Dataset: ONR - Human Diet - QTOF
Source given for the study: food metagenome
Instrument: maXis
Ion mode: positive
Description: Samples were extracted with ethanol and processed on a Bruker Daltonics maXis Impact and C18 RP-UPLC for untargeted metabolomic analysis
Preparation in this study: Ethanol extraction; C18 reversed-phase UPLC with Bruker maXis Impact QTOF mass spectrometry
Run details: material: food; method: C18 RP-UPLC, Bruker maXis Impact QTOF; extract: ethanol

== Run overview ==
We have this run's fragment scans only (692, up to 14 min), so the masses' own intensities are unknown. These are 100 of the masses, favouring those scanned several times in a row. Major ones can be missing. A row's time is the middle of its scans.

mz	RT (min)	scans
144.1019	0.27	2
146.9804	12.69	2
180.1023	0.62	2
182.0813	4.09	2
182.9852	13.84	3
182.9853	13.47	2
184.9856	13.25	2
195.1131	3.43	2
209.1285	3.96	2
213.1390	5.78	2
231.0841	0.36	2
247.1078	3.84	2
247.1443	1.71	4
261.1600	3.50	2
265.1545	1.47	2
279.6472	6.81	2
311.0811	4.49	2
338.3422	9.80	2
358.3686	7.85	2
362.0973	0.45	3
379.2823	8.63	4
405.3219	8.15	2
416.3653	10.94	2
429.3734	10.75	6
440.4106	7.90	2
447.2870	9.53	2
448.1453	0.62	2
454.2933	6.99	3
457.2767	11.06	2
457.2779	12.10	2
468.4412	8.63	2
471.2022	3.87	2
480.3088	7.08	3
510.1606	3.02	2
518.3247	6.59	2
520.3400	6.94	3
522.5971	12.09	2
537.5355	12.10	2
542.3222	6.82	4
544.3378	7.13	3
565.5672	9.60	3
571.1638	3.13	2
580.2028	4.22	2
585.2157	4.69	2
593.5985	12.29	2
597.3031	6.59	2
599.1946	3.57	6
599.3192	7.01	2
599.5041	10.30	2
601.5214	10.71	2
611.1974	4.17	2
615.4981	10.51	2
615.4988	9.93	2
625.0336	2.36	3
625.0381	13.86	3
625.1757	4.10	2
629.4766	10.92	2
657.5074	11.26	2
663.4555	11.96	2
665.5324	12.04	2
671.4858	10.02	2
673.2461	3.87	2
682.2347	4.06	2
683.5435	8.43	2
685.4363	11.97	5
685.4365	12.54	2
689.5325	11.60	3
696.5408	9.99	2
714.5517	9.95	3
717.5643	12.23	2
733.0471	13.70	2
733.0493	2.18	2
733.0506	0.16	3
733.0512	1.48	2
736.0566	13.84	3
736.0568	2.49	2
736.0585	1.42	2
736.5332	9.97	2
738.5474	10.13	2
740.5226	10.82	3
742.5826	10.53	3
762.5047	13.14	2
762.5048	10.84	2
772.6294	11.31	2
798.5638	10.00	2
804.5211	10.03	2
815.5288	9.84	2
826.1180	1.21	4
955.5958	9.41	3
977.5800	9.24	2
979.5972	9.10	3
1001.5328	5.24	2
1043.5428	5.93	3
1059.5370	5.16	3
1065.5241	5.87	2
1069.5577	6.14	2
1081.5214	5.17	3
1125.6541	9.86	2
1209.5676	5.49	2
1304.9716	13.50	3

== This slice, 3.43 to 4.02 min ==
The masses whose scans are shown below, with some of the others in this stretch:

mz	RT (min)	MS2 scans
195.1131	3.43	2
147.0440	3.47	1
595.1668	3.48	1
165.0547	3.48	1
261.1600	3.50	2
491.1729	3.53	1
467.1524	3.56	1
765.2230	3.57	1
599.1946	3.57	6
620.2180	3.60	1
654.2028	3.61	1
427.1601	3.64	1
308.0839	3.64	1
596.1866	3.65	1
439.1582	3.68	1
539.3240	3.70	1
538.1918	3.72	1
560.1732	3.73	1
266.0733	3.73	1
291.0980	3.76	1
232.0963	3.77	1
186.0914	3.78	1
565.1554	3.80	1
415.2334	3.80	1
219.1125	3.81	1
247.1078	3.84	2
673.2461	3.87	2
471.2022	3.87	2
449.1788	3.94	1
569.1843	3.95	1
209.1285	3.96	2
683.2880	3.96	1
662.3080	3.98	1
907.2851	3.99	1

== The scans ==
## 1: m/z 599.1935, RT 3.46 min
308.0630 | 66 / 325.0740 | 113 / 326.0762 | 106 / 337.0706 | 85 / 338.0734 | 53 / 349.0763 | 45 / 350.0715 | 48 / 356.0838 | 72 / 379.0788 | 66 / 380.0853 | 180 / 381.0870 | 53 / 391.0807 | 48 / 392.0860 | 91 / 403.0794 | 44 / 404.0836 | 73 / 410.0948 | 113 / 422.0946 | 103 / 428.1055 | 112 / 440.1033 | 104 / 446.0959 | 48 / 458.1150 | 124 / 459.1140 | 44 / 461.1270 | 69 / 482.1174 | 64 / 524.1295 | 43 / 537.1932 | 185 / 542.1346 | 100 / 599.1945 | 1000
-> Composition C25H36NaO15+; not identified further. A better scan would help confirm this.

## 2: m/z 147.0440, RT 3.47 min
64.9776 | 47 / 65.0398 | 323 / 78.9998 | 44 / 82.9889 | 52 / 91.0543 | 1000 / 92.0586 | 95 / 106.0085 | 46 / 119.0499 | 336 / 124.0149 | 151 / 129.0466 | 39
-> Composition C9H7O2+; not identified further. Estimated probability 1.00.
Peak formulas, by exact mass:
  119.0499 C8H7O+ (CO lost)
  91.0543 C7H7+ (C2O2 lost)

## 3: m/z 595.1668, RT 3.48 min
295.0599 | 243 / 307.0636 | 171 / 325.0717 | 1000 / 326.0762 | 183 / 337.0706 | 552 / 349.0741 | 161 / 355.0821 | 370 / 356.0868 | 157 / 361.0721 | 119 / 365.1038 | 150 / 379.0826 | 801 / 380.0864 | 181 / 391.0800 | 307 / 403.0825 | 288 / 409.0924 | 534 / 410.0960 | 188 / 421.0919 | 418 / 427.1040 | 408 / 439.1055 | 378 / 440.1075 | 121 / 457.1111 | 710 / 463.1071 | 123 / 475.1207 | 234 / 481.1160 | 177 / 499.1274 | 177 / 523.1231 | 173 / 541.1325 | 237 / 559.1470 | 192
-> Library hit: Vicenin 2; C27H30O15; [M+H]+; O=c1cc(-c2ccc(O)cc2)oc2c(C3OC(CO)C(O)C(O)C3O)c(O)c(C3OC(CO)C(O)C(O)C3O)c(O)c12. The spectrum does not separate it from 5,7-dihydroxy-3-(4-hydroxyphenyl)-6,8-bis[3,4,5-trihydroxy-6-(hydroxymethyl)oxan-2-yl]chromen-4-one (O=c1c(-c2ccc(O)cc2)coc2c(C3OC(CO)C(O)C(O)C3O)c(O)c(C3OC(CO)C(O)C(O)C3O)c(O)c12).
Peak formulas, by exact mass:
  559.1470 C27H27O13+ (2 H2O lost)
  523.1231 C27H23O11+
  427.1040 C22H19O9+
  365.1038 C21H17O6+
  355.0821 C19H15O7+
  337.0706 C19H13O6+
  325.0717 C18H13O6+
  295.0599 C17H11O5+

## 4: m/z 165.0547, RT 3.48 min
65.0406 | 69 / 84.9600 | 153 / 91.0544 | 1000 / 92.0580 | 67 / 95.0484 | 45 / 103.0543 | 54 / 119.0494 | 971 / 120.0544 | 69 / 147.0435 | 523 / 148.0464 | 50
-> Composition C9H9O3+; not identified further. Another ion of the same compound would help confirm this. Estimated probability 0.97.
Peak formulas, by exact mass:
  147.0435 C9H7O2+ (H2O lost)
  119.0494 C8H7O+ (CH2O2 lost)
  103.0543 C8H7+ (CH2O3 lost)
  95.0484 C6H7O+ (C3H2O2 lost)
  91.0544 C7H7+ (C2H2O3 lost)

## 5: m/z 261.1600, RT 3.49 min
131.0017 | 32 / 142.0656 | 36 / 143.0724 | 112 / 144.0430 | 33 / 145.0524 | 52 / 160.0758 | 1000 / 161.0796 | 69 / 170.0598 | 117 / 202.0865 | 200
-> Tentatively COC(=O)C(Cc1c[nH]c2ccccc12)[N+](C)(C)C (C15H21N2O2, [M]+). Estimated probability 0.55.
Chance of each structure for C15H21N2O2 [M]+:
  COC(=O)C(Cc1c[nH]c2ccccc12)[N+](C)(C)C (0.55)
  something else (0.45)
Peak formulas, by exact mass:
  202.0865 C12H12NO2+ (C3H9N lost)
  160.0758 C10H10NO+
  143.0724 C10H9N+•

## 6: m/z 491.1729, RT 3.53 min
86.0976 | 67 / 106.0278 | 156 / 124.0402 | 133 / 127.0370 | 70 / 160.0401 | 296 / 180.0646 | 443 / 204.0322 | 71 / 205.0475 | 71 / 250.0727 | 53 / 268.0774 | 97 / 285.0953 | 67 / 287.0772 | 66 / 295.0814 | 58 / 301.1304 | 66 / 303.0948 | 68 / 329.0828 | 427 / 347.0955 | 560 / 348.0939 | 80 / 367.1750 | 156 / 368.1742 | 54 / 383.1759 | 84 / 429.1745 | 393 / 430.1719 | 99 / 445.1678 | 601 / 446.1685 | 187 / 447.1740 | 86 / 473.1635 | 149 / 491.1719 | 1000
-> Neutral losses: H2O to 473.1635, CH2O2 to 445.1678.

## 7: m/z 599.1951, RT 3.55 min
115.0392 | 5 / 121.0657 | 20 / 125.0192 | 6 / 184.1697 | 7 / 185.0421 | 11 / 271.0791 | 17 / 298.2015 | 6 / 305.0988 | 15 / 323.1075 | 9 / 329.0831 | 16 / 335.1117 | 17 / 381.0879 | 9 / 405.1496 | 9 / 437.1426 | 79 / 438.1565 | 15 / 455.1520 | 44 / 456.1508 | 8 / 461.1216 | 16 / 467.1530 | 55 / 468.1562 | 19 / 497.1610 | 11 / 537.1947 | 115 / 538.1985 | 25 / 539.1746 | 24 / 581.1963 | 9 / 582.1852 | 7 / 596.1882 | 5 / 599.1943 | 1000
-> Tentatively CC(O)(CC(=O)O)CC(=O)OCC1OC(OCCc2ccc(O)cc2)C(OC2OCC(O)(CO)C2O)C(O)C1O or a related isomer (C25H36O15, [M+Na]+). Estimated probability 0.51.
Peak formulas, by exact mass:
  599.1943 C25H36NaO15+ (precursor)
  539.1746 C23H32NaO13+ (C2H4O2 lost)
  537.1947 C24H34NaO12+ (CH2O3 lost)
  467.1530 C20H28NaO11+
  455.1520 C19H28NaO11+
  437.1426 C19H26NaO10+
  381.0879 C10H21O15+
  335.1117 C15H20NaO7+
  323.1075 C23H15O2+
  271.0791 C10H16NaO7+
  185.0421 C6H10NaO5+
  121.0657 C8H9O+
  115.0392 C5H7O3+

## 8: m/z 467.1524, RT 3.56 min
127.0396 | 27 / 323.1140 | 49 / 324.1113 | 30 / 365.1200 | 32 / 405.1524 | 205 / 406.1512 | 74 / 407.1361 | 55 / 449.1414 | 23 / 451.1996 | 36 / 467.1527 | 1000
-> C20H28NaO11+; most likely C20H28O11 as [M+Na]+. No structure assigned. Estimated probability 0.94. Likely class: Saccharolipids.
Chance of each structure for C20H28O11 [M+Na]+:
  CC(O)(CC(=O)O)CC(=O)OCC1OC(OCCc2ccc(O)cc2)C(O)C(O)C1O (in silico) (0.13)
  CC(O)(CC(=O)O)CC(=O)OCC1OC(Oc2ccc(CCO)cc2)C(O)C(O)C1O (0.11)
  something else (0.76)
Peak formulas, by exact mass:
  467.1527 C20H28NaO11+ (precursor)
  449.1414 C20H26NaO10+ (H2O lost)
  405.1524 C19H26NaO8+ (CH2O3 lost)
  323.1140 C16H19O7+
  127.0396 C6H7O3+

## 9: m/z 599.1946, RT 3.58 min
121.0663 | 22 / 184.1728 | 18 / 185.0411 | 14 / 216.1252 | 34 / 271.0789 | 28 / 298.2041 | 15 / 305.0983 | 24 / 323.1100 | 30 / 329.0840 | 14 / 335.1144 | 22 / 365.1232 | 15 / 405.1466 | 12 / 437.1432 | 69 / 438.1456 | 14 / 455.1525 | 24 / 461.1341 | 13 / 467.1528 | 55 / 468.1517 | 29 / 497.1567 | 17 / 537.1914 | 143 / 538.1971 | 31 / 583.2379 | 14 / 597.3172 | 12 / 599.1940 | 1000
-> Tentative composition C25H36NaO15+. A better scan would help confirm this.

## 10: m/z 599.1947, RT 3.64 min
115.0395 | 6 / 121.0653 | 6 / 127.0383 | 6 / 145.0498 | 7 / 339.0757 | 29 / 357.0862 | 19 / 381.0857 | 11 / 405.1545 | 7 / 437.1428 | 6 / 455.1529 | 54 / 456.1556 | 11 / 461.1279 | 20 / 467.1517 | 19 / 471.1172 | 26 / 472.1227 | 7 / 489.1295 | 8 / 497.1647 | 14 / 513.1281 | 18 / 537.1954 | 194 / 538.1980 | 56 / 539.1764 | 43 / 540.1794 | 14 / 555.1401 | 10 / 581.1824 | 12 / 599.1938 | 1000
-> Tentatively CC(O)(CC(=O)O)CC(=O)OCC1OC(OCCc2ccc(O)cc2)C(OC2OCC(O)(CO)C2O)C(O)C1O or a related isomer (C25H36O15, [M+Na]+). Estimated probability 0.50.
Chance of each structure for C25H36O15 [M+Na]+:
  CC(O)(CC(=O)O)CC(=O)OCC1OC(OCCc2ccc(O)cc2)C(OC2OCC(O)(CO)C2O)C(O)C1O (0.21)
  something else (0.79)
Peak formulas, by exact mass:
  599.1938 C25H36NaO15+ (precursor)
  539.1764 C25H31O13+
  537.1954 C24H34NaO12+ (CH2O3 lost)
  467.1517 C20H28NaO11+
  461.1279 C17H26NaO13+
  455.1529 C19H28NaO11+

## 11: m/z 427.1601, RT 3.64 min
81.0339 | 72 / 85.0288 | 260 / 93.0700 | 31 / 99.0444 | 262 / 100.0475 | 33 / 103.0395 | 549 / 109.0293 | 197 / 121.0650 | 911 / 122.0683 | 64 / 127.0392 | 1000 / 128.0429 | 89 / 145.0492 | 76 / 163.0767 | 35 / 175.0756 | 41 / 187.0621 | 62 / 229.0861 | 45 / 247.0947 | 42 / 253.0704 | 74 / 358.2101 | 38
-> Composition C20H27O10+; not identified further. Estimated probability 1.00.
Chance of each structure for C20H28O11 [M+H-H2O]+:
  CC(O)(CC(=O)O)CC(=O)OCC1OC(Oc2ccc(CCO)cc2)C(O)C(O)C1O (0.21)
  something else (0.79)
Peak formulas, by exact mass:
  253.0704 C12H13O6+
  229.0861 C14H13O3+
  175.0756 C11H11O2+
  145.0492 C6H9O4+
  127.0392 C6H7O3+
  121.0650 C8H9O+
  109.0293 C6H5O2+
  103.0395 C4H7O3+
  99.0444 C5H7O2+
  85.0288 C4H5O2+
  81.0339 C5H5O+

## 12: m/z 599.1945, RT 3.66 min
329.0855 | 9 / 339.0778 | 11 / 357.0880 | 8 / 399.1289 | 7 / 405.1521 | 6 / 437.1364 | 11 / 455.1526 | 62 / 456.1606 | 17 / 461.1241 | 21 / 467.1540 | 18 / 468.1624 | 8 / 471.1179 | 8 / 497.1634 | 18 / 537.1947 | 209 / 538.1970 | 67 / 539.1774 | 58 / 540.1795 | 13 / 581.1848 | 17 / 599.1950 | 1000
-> C25H36NaO15+; most likely C25H36O15 as [M+Na]+. No structure assigned. Estimated probability 0.80.
Chance of each structure for C25H36O15 [M+Na]+:
  CC(O)(CC(=O)O)CC(=O)OCC1OC(OCCc2ccc(O)cc2)C(OC2OCC(O)(CO)C2O)C(O)C1O (0.21)
  something else (0.79)
Peak formulas, by exact mass:
  599.1950 C25H36NaO15+ (precursor)
  581.1848 C25H34NaO14+ (H2O lost)
  539.1774 C25H31O13+
  537.1947 C24H34NaO12+ (CH2O3 lost)
  497.1634 C21H30NaO12+
  467.1540 C20H28NaO11+
  455.1526 C19H28NaO11+
  339.0778 C8H19O14+
  329.0855 C12H18NaO9+

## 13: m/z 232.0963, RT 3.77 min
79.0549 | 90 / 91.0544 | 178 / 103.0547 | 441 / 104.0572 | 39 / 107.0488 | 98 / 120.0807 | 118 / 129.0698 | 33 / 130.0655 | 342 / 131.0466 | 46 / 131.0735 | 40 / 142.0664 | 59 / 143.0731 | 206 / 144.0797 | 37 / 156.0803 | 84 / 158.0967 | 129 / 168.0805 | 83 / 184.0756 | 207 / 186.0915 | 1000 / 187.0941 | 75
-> C13H14NO3+; most likely C13H13NO3 as [M+H]+. No structure assigned. Estimated probability 0.92. Likely class: Carboxylic acids and derivatives.
Chance of each structure for C13H13NO3 [M+H]+:
  2-(furan-2-ylamino)-3-phenylpropanoic acid, O=C(O)C(Cc1ccccc1)Nc1ccco1 (0.14)
  O=C(O)C(Cc1ccccc1)N1CC=CC1=O (in silico) (0.14)
  2-(but-3-ynoylamino)-3-phenylpropanoic acid, C#CCC(=O)NC(Cc1ccccc1)C(=O)O (0.03)
  something else (0.69)
Peak formulas, by exact mass:
  186.0915 C12H12NO+ (CH2O2 lost)
  184.0756 C12H10NO+ (CH4O2 lost)
  168.0805 C12H10N+ (CH2O2 + H2O lost)
  158.0967 C11H12N+ (C2H2O3 lost)
  156.0803 C11H10N+ (C2H4O3 lost)
  143.0731 C10H9N+•
  130.0655 C9H8N+
  120.0807 C8H10N+
  107.0488 C7H7O+
  103.0547 C8H7+
  91.0544 C7H7+
  79.0549 C6H7+

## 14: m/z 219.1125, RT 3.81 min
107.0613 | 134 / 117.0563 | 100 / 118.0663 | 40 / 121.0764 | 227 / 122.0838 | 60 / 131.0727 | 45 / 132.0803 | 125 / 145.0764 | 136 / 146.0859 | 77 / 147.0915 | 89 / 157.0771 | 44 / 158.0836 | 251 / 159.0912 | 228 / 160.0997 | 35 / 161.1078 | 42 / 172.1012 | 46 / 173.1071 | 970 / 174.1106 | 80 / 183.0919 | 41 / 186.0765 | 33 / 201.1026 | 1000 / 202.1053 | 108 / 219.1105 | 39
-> C12H15N2O2+; most likely C12H14N2O2 as [M+H]+. No structure assigned. Estimated probability 0.99.
Chance of each structure for C12H14N2O2 [M+H]+:
  [5-[(3,6-dimethylpyrazin-2-yl)methyl]furan-2-yl]methanol, Cc1cnc(C)c(Cc2ccc(CO)o2)n1 (0.06)
  [5-[(3,5-dimethylpyrazin-2-yl)methyl]furan-2-yl]methanol, Cc1cnc(Cc2ccc(CO)o2)c(C)n1 (0.05)
  something else (0.89)
Peak formulas, by exact mass:
  201.1026 C12H13N2O+ (H2O lost)
  183.0919 C12H11N2+ (2 H2O lost)
  173.1071 C11H13N2+ (CH2O2 lost)
  161.1078 C10H13N2+ (C2H2O2 lost)
  159.0912 C10H11N2+ (C2H4O2 lost)
  158.0836 C10H10N2+•
  157.0771 C10H9N2+ (C2H6O2 lost)
  147.0915 C9H11N2+ (C3H4O2 lost)
  145.0764 C9H9N2+ (C3H6O2 lost)
  132.0803 C9H10N+ (C3H5NO2 lost)
  121.0764 C7H9N2+ (C5H6O2 lost)
  118.0663 C8H8N+
  107.0613 C6H7N2+

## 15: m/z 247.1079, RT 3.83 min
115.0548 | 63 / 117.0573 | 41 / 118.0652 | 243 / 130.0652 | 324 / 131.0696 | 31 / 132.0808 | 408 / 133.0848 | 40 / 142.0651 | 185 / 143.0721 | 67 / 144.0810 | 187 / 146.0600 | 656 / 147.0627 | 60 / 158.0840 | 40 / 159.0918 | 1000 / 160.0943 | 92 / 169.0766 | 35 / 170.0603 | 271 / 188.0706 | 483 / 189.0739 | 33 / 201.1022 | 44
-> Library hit: N-Acetyltryptophan; C13H14N2O3; [M+H]+; CC(O)=NC(Cc1c[nH]c2ccccc12)C(=O)O.
Peak formulas, by exact mass:
  201.1022 C12H13N2O+ (CH2O2 lost)
  188.0706 C11H10NO2+ from *C(Cc1c[nH]c2ccccc12)C(=O)O
  170.0603 C11H8NO+ (C2H7NO2 lost)
  169.0766 C11H9N2+ (C2H6O3 lost)
  159.0918 C10H11N2+ tryptophan immonium
  146.0600 C9H8NO+
  144.0810 C10H10N+
  142.0651 C10H8N+
  132.0808 C9H10N+ from *Cc1c[nH]c2ccccc12
  130.0652 C9H8N+ indolylmethyl (quinolinium)
  118.0652 C8H8N+ from *c1c[nH]c2ccccc12
  115.0548 C9H7+

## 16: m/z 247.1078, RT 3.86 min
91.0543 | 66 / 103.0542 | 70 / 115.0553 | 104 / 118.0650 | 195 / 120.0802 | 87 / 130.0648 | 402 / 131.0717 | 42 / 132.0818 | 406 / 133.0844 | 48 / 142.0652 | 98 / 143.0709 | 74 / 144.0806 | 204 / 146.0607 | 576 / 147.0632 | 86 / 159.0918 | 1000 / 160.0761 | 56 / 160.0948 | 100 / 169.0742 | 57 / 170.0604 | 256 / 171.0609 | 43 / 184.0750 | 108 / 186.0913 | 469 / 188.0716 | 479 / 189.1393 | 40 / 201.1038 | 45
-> [M+H]+ of C13H14N2O3, probably N-Acetyltryptophan, CC(=O)NC(Cc1c[nH]c2ccccc12)C(=O)O. Estimated probability 0.81.
Chance of each structure for C13H14N2O3 [M+H]+:
  N-Acetyltryptophan, CC(=O)NC(Cc1c[nH]c2ccccc12)C(=O)O (0.81)
  something else (0.19)
Peak formulas, by exact mass:
  188.0716 C11H10NO2+ from *C(Cc1c[nH]c2ccccc12)C(=O)O
  186.0913 C12H12NO+ (CH3NO2 lost)
  170.0604 C11H8NO+ (C2H7NO2 lost)
  160.0761 C10H10NO+ (C3H5NO2 lost)
  159.0918 C10H11N2+ tryptophan immonium
  146.0607 C9H8NO+
  144.0806 C10H10N+
  143.0709 C7H11O3+
  142.0652 C10H8N+
  132.0818 C9H10N+ from *Cc1c[nH]c2ccccc12
  130.0648 C9H8N+ indolylmethyl (quinolinium)
  120.0802 C8H10N+
  118.0650 C8H8N+ from *c1c[nH]c2ccccc12
  115.0553 C9H7+
  103.0542 C8H7+
  91.0543 C7H7+

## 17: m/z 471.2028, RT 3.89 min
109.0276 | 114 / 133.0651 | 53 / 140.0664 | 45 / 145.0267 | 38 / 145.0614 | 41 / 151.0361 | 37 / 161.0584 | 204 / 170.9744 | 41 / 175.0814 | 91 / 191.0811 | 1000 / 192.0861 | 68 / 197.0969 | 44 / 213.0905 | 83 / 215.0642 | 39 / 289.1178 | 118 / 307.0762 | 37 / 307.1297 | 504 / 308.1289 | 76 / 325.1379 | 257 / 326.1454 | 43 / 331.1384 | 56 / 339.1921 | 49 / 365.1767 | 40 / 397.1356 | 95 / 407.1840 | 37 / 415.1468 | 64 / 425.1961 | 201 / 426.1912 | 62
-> Composition C26H31O8+; not identified further. A better scan would help confirm this. Much of the strong signal is not assigned to this ion.

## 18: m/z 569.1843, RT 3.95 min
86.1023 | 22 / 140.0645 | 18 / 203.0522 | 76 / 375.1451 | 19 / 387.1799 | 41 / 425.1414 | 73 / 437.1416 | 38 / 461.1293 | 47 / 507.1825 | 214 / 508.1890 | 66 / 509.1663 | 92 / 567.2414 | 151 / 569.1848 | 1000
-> Tentative composition C24H34NaO14+.

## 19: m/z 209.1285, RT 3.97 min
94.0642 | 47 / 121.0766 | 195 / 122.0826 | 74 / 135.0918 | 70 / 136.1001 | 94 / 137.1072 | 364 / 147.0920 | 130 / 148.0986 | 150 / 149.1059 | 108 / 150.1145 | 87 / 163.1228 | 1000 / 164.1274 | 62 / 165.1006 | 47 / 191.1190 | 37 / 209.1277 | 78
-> Composition C11H17N2O2+; not identified further. Estimated probability 1.00.
Peak formulas, by exact mass:
  209.1277 C11H17N2O2+ (precursor)
  163.1228 C10H15N2+ (CH2O2 lost)
  147.0920 C9H11N2+ (C2H6O2 lost)
  137.1072 C8H13N2+ (C3H4O2 lost)
  135.0918 C8H11N2+ (C3H6O2 lost)
  121.0766 C7H9N2+ (C4H8O2 lost)

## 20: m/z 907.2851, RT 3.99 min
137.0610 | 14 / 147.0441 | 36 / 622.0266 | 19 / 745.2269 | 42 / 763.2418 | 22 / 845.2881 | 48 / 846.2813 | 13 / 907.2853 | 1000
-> Tentative composition C40H52NaO22+. Another ion of the same compound would help confirm this. Estimated probability 0.62.
Peak formulas, by exact mass:
  907.2853 C40H52NaO22+ (precursor)
  846.2813 C37H50O22+•
  845.2881 C39H50NaO19+ (CH2O3 lost)
  763.2418 C34H44NaO18+
  622.0266 C19H19NaO22+•
  147.0441 C9H7O2+

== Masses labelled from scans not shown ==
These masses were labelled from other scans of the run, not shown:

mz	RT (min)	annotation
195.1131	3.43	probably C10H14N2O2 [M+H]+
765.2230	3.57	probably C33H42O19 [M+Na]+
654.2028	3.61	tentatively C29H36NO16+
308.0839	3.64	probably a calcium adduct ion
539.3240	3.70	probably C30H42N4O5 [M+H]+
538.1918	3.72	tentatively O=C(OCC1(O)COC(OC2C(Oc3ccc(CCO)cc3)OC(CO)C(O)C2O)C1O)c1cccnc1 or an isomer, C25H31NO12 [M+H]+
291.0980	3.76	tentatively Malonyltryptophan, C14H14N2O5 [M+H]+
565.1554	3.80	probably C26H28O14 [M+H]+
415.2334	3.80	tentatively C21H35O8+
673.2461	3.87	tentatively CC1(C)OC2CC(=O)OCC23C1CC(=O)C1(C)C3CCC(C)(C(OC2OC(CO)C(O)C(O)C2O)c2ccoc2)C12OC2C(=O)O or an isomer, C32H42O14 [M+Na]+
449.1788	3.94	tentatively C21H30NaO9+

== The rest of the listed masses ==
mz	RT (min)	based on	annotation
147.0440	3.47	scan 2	C9H7O2+
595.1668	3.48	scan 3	putatively Vicenin 2 or an isomer, C27H30O15 [M+H]+
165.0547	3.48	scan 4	probably C9H9O3+
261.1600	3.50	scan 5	tentatively COC(=O)C(Cc1c[nH]c2ccccc12)[N+](C)(C)C, C15H21N2O2 [M]+
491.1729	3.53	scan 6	unknown
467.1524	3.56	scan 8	probably C20H28O11 [M+Na]+
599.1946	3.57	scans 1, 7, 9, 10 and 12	tentatively CC(O)(CC(=O)O)CC(=O)OCC1OC(OCCc2ccc(O)cc2)C(OC2OCC(O)(CO)C2O)C(O)C1O or an isomer, C25H36O15 [M+Na]+
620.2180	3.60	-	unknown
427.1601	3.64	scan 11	C20H27O10+
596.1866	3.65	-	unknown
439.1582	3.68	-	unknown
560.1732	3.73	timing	probably [M+Na]+ of the molecule that gives 538.1918 (C25H31NO12)
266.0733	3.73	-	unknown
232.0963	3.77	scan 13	probably C13H13NO3 [M+H]+
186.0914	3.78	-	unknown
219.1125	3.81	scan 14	probably C12H14N2O2 [M+H]+
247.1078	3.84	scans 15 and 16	putatively N-Acetyltryptophan, C13H14N2O3 [M+H]+
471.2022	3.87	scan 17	probably C26H31O8+ (the spectrum may be mixed)
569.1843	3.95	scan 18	tentatively C24H34NaO14+
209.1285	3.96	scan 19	C11H17N2O2+
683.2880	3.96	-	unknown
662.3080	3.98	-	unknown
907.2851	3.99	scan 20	tentatively C40H52NaO22+

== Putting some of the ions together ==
- At 3.72 min, 2 masses probably come from one molecule, tentatively O=C(OCC1(O)COC(OC2C(Oc3ccc(CCO)cc3)OC(CO)C(O)C2O)C1O)c1cccnc1 or an isomer (C25H31NO12): 538.1918 [M+H]+ and 560.1732 [M+Na]+.